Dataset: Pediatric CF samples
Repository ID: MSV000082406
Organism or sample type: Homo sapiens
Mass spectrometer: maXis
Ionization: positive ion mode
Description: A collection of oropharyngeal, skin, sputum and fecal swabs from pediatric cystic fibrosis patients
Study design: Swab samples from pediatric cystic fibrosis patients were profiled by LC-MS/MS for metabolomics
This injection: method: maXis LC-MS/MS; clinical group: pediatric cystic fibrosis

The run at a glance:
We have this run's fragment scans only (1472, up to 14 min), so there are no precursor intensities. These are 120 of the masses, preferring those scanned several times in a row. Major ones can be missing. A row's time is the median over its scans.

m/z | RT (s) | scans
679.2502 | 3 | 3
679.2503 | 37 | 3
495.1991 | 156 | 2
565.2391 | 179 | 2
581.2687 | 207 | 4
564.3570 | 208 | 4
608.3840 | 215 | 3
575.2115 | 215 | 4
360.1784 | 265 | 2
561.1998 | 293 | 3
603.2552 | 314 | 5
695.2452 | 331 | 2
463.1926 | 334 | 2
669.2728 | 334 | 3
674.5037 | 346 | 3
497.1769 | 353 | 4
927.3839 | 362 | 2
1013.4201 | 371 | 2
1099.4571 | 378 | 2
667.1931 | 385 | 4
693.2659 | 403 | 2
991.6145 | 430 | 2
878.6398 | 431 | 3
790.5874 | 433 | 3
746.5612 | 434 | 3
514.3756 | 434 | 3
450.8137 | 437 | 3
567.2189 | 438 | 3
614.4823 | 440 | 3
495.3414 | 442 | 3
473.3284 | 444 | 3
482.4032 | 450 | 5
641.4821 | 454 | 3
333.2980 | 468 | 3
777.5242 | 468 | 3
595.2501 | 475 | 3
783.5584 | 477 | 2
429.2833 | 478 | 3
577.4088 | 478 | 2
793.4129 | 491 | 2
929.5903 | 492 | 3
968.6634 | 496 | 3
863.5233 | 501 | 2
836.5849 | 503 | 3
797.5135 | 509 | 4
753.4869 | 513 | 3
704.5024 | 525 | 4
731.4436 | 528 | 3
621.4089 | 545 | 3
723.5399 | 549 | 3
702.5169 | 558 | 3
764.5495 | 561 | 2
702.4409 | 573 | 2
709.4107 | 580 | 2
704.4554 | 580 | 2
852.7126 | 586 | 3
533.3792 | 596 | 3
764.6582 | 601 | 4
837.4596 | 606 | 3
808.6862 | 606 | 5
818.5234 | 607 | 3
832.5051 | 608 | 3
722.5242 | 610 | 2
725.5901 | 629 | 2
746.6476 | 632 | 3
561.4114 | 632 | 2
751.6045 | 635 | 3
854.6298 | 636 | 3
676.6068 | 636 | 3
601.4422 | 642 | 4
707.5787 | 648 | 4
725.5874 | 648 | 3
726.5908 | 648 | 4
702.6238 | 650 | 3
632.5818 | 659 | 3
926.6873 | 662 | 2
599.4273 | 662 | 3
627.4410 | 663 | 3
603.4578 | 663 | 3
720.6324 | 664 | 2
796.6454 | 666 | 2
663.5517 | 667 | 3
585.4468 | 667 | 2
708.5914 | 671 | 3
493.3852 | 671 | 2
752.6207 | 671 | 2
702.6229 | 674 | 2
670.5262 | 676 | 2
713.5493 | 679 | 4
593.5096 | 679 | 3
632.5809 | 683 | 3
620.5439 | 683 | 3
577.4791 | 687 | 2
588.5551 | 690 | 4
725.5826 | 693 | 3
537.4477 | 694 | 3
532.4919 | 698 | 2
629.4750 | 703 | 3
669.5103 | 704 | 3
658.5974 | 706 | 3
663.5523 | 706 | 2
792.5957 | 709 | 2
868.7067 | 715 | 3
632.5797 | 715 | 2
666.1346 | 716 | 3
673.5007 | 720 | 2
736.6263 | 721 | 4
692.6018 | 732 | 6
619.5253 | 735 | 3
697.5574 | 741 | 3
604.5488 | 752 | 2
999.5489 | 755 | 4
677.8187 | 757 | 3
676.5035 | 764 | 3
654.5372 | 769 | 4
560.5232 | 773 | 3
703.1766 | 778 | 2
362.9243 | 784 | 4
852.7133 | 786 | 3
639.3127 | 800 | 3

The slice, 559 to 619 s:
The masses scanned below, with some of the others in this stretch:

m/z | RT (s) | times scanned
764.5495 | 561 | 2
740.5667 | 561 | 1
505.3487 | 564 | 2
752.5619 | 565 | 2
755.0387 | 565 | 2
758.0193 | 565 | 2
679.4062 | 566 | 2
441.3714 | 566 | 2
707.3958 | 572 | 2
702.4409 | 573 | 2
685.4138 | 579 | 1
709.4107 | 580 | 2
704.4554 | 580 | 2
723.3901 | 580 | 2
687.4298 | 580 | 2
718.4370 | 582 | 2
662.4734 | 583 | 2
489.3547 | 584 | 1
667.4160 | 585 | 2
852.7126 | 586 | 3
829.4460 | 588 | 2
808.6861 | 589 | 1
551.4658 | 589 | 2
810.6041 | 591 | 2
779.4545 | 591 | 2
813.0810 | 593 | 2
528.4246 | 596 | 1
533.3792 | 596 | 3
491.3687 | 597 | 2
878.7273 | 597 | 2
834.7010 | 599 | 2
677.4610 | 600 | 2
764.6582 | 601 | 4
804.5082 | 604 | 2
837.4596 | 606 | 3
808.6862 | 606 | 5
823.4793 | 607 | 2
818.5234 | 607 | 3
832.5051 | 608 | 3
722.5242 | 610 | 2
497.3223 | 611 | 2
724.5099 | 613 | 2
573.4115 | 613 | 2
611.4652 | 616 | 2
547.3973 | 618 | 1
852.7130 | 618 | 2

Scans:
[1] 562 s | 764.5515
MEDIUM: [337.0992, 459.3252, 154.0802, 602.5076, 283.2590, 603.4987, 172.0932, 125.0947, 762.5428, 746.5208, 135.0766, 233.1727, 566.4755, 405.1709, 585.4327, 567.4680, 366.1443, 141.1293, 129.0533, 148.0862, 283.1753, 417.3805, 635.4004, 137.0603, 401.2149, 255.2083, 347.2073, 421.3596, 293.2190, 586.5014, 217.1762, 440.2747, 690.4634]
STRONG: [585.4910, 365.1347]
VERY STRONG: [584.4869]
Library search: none. No confident formula. Neutral losses: C6H12O6 to 584.4869. Small ions: 148.0862 C8H10N3+.

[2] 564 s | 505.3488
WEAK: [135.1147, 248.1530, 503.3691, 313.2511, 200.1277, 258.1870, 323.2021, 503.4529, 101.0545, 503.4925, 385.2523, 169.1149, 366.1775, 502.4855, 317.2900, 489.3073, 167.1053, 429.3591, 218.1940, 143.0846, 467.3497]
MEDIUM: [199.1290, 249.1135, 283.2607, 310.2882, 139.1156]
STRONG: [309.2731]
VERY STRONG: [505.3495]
Best ion formula, uncertain: C28H50NaO6+. A better scan would help confirm this.

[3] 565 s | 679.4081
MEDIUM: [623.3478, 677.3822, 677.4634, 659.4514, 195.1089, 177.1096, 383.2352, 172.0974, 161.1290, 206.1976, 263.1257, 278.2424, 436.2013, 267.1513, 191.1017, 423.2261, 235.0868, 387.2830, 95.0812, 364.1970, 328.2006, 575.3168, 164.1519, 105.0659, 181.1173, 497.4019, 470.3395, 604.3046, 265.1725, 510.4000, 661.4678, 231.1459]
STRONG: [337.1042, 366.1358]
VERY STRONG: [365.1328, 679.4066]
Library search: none. No confident formula. Neutral losses: C4H8 to 623.3478. Small ions: 105.0659 C3H9N2O2+.

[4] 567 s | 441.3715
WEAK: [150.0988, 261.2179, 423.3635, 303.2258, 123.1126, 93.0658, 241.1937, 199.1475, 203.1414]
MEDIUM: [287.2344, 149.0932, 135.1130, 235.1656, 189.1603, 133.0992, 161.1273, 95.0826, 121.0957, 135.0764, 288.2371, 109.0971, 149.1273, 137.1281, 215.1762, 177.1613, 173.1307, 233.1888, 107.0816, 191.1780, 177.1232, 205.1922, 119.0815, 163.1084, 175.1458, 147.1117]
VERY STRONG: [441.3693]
Ion formula C30H49O2+; adduct and structure open. A better scan would help confirm this.

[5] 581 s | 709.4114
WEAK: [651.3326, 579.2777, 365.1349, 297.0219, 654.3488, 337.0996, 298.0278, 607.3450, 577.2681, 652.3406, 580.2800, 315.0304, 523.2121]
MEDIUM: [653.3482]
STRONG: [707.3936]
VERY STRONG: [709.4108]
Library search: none. Ranked ion formulas (unconfirmed): C36H62NaO12+, score 0.13. Neutral losses: C4H8 to 653.3482.

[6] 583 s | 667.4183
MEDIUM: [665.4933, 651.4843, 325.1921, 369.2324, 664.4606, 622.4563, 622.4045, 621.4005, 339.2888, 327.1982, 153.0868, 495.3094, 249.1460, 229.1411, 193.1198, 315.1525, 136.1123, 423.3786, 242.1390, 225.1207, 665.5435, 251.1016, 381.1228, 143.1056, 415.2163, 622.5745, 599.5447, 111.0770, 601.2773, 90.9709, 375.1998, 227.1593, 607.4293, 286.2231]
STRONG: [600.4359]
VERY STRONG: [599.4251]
Best ion formula, uncertain: C38H60NaO8+. A better scan would help confirm this.
Assigned peaks: 111.0770 C5H12NaO+; 143.1056 C8H15O2+; 193.1198 C10H18NaO2+; 229.1411 C10H22NaO4+; 249.1460 C13H22NaO3+; 339.2888 C21H39O3+; 423.3786 C25H52NaO3+; 495.3094 C31H43O5+; 600.4359 C37H60O6+•

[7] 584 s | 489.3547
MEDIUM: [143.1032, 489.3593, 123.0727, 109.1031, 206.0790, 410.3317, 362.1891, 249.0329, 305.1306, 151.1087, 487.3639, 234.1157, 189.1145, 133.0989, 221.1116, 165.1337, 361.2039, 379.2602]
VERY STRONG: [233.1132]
C28H50NaO5+; most likely C28H50O5 as [M+Na]+. No structure assigned. A better scan would help confirm this.
Assigned peaks: 151.1087 C8H16NaO+; 233.1132 C12H18NaO3+; 489.3593 C28H50NaO5+ (precursor)

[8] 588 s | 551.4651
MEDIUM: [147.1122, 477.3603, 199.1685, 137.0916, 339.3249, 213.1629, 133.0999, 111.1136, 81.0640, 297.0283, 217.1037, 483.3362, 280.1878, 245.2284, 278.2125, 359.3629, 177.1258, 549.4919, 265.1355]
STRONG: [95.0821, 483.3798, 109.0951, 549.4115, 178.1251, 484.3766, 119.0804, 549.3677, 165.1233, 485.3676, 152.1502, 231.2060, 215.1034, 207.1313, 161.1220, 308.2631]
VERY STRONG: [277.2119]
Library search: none. No confident formula. Small ions: 147.1122 C6H15N2O2+, 133.0999 C10H13+, 119.0804 C4H11N2O2+.

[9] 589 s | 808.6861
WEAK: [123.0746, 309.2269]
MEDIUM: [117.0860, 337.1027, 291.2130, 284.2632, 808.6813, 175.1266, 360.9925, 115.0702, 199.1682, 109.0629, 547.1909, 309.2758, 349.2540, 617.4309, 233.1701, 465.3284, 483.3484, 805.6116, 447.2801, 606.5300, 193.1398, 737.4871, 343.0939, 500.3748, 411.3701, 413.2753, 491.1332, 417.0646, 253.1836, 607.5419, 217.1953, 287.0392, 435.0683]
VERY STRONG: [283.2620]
Tentatively CCCCCCCCCCCCCCCC(=O)OCCOCCOCCOCCOCCOCCOCCOCCOCCCCCCCCCCCCC or a related isomer (C45H90O10, [M+NH4]+). A better scan would help confirm this.
Assigned peaks: 199.1682 C12H23O2+; 217.1953 C16H25+; 283.2620 C18H35O2+; 309.2269 C15H33O6+; 606.5300 C34H72NO7+; 808.6813 C45H94NO10+ (precursor)

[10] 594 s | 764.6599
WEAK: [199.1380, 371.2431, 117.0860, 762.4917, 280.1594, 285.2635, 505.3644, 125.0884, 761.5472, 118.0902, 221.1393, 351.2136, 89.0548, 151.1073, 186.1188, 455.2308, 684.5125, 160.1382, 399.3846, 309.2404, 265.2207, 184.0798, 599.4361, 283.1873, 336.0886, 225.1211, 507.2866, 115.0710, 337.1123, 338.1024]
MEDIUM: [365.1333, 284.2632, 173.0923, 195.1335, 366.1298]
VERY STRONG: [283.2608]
Best ion formula, uncertain: C43H90NO9+. A better scan would help confirm this.
Possible structures for C43H86O9 [M+NH4]+ (probability): CCCCCCCCCCCCCCCC(=O)OCCOCCOCCOCCOCCOCCOCCOCCCCCCCCCCCCC 0.34; none of these 0.66
Assigned peaks: 283.2608 C18H35O2+; 371.2431 C20H35O6+

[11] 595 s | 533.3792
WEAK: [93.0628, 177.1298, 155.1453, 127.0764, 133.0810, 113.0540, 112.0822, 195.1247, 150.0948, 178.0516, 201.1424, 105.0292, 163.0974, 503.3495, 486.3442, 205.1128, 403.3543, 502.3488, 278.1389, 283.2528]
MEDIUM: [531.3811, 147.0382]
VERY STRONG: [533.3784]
Best ion formula, uncertain: C30H54NaO6+. Another ion of the same compound would help confirm this.

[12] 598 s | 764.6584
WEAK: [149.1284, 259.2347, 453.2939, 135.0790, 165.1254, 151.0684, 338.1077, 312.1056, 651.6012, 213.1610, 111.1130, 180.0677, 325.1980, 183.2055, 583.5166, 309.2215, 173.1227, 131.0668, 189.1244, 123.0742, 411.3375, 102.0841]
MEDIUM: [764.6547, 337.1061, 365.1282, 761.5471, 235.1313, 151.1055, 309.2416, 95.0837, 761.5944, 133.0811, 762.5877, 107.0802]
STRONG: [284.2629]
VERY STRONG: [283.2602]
Best ion formula, uncertain: C43H90NO9+. A better scan would help confirm this. Much of the strong signal is not assigned to this ion.

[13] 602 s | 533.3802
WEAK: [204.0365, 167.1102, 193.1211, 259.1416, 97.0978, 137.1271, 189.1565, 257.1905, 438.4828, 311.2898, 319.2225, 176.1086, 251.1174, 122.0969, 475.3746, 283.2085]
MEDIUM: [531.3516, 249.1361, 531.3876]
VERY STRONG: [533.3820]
Best ion formula, uncertain: C30H54NaO6+. Another ion of the same compound would help confirm this.

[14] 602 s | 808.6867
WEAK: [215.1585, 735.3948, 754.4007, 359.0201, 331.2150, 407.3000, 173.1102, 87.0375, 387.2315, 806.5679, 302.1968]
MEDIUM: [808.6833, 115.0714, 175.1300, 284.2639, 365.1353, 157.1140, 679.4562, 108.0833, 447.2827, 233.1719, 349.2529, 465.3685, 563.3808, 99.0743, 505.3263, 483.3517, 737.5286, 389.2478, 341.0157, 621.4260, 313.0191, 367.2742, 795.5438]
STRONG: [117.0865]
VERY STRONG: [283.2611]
Best ion formula, uncertain: C45H94NO10+. A better scan would help confirm this.

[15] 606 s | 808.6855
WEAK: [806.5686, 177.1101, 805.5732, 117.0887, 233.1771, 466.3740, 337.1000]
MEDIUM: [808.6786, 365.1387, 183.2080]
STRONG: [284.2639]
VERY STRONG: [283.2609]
Best ion formula, uncertain: C45H94NO10+.
Possible structures for C45H90O10 [M+NH4]+ (probability): CCCCCCCCCCCCCCCC(=O)OCCOCCOCCOCCOCCOCCOCCOCCOCCCCCCCCCCCCC 0.48; none of these 0.52
Assigned peaks: 283.2609 C18H35O2+; 808.6786 C45H94NO10+ (precursor)

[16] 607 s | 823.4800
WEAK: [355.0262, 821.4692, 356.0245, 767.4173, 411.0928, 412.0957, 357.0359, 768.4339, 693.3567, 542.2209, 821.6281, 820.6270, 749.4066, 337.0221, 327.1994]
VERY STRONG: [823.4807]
Best ion formula, uncertain: C42H72NaO14+. A better scan would help confirm this.

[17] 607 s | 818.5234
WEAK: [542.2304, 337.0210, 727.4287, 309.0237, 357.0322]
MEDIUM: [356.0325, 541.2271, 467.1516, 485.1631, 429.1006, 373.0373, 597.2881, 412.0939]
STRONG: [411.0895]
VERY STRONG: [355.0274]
Best ion formula, uncertain: C42H76NO14+. Another ion of the same compound would help confirm this.
Assigned peaks: 309.0237 C13H9O9+; 355.0274 C14H11O11+; 373.0373 C14H13O12+; 411.0895 C18H19O11+; 429.1006 C18H21O12+

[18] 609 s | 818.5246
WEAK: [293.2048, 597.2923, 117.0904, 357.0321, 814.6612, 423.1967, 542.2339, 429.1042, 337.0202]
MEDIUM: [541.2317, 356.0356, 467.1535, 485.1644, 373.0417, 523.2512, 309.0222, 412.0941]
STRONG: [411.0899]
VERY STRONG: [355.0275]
Best ion formula, uncertain: C42H76NO14+. Another ion of the same compound would help confirm this.
Assigned peaks: 309.0222 C13H9O9+; 355.0275 C14H11O11+; 356.0356 C14H12O11+•; 411.0899 C18H19O11+

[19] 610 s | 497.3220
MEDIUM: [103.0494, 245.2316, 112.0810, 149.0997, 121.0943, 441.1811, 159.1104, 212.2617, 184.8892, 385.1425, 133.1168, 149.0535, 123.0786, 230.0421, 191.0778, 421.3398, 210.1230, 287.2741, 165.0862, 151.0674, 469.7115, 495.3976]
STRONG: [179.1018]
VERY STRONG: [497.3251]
Ion formula C29H46NaO5+; adduct and structure open. Another ion of the same compound would help confirm this.

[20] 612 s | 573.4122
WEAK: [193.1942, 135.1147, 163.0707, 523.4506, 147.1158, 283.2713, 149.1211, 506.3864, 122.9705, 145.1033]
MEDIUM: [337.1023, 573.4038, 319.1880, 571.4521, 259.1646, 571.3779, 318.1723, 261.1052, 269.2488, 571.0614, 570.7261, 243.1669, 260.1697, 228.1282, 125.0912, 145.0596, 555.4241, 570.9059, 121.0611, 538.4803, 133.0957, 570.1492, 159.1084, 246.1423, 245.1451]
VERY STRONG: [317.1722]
Best ion formula, uncertain: C35H57O6+.
Assigned peaks: 147.1158 C11H15+; 193.1942 C14H25+; 317.1722 C19H25O4+; 319.1880 C19H27O4+

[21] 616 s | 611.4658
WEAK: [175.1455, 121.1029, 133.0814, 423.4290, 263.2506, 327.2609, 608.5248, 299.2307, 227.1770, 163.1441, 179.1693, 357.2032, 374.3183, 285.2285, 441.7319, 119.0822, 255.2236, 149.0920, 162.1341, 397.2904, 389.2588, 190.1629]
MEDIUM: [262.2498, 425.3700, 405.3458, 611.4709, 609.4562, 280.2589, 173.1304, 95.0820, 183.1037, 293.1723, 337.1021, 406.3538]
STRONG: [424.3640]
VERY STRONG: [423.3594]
Best ion formula, uncertain: C39H63O5+. A better scan would help confirm this.
Assigned peaks: 423.3594 C30H47O+; 611.4709 C39H63O5+ (precursor)

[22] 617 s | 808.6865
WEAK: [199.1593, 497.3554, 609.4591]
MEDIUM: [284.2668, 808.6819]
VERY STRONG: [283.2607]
Best ion formula, uncertain: C45H94NO10+. A better scan would help confirm this.

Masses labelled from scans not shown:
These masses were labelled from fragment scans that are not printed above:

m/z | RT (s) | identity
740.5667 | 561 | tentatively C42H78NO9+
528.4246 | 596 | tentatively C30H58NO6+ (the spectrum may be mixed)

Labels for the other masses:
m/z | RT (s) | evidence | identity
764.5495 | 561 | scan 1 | unknown
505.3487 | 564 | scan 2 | tentatively C28H50NaO6+
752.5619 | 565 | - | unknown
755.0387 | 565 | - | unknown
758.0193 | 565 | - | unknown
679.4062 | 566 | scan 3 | unknown
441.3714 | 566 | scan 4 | probably C30H49O2+
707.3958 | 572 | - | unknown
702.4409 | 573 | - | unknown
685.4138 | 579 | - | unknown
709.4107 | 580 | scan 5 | unknown
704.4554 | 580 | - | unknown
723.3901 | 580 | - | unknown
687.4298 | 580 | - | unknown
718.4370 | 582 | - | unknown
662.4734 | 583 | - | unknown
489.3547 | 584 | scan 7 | probably C28H50O5 [M+Na]+
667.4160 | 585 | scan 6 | tentatively C38H60NaO8+
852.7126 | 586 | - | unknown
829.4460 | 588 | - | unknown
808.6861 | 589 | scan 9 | tentatively CCCCCCCCCCCCCCCC(=O)OCCOCCOCCOCCOCCOCCOCCOCCOCCCCCCCCCCCCC or an isomer, C45H90O10 [M+NH4]+, usually a lab contaminant
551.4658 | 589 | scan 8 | unknown
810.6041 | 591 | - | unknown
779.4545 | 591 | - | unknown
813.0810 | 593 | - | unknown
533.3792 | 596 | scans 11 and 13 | tentatively C30H54NaO6+
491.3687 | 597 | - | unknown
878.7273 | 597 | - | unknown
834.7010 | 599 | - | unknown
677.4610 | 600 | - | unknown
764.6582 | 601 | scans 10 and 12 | tentatively C43H90NO9+
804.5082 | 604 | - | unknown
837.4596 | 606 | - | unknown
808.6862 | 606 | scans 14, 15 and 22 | tentatively C45H94NO10+
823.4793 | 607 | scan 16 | tentatively C42H72NaO14+
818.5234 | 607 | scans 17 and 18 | tentatively C42H76NO14+
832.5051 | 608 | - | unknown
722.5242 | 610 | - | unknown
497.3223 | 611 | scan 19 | probably C29H46NaO5+
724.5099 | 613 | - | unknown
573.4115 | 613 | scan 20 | tentatively C35H57O6+
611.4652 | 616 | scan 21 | tentatively C39H63O5+
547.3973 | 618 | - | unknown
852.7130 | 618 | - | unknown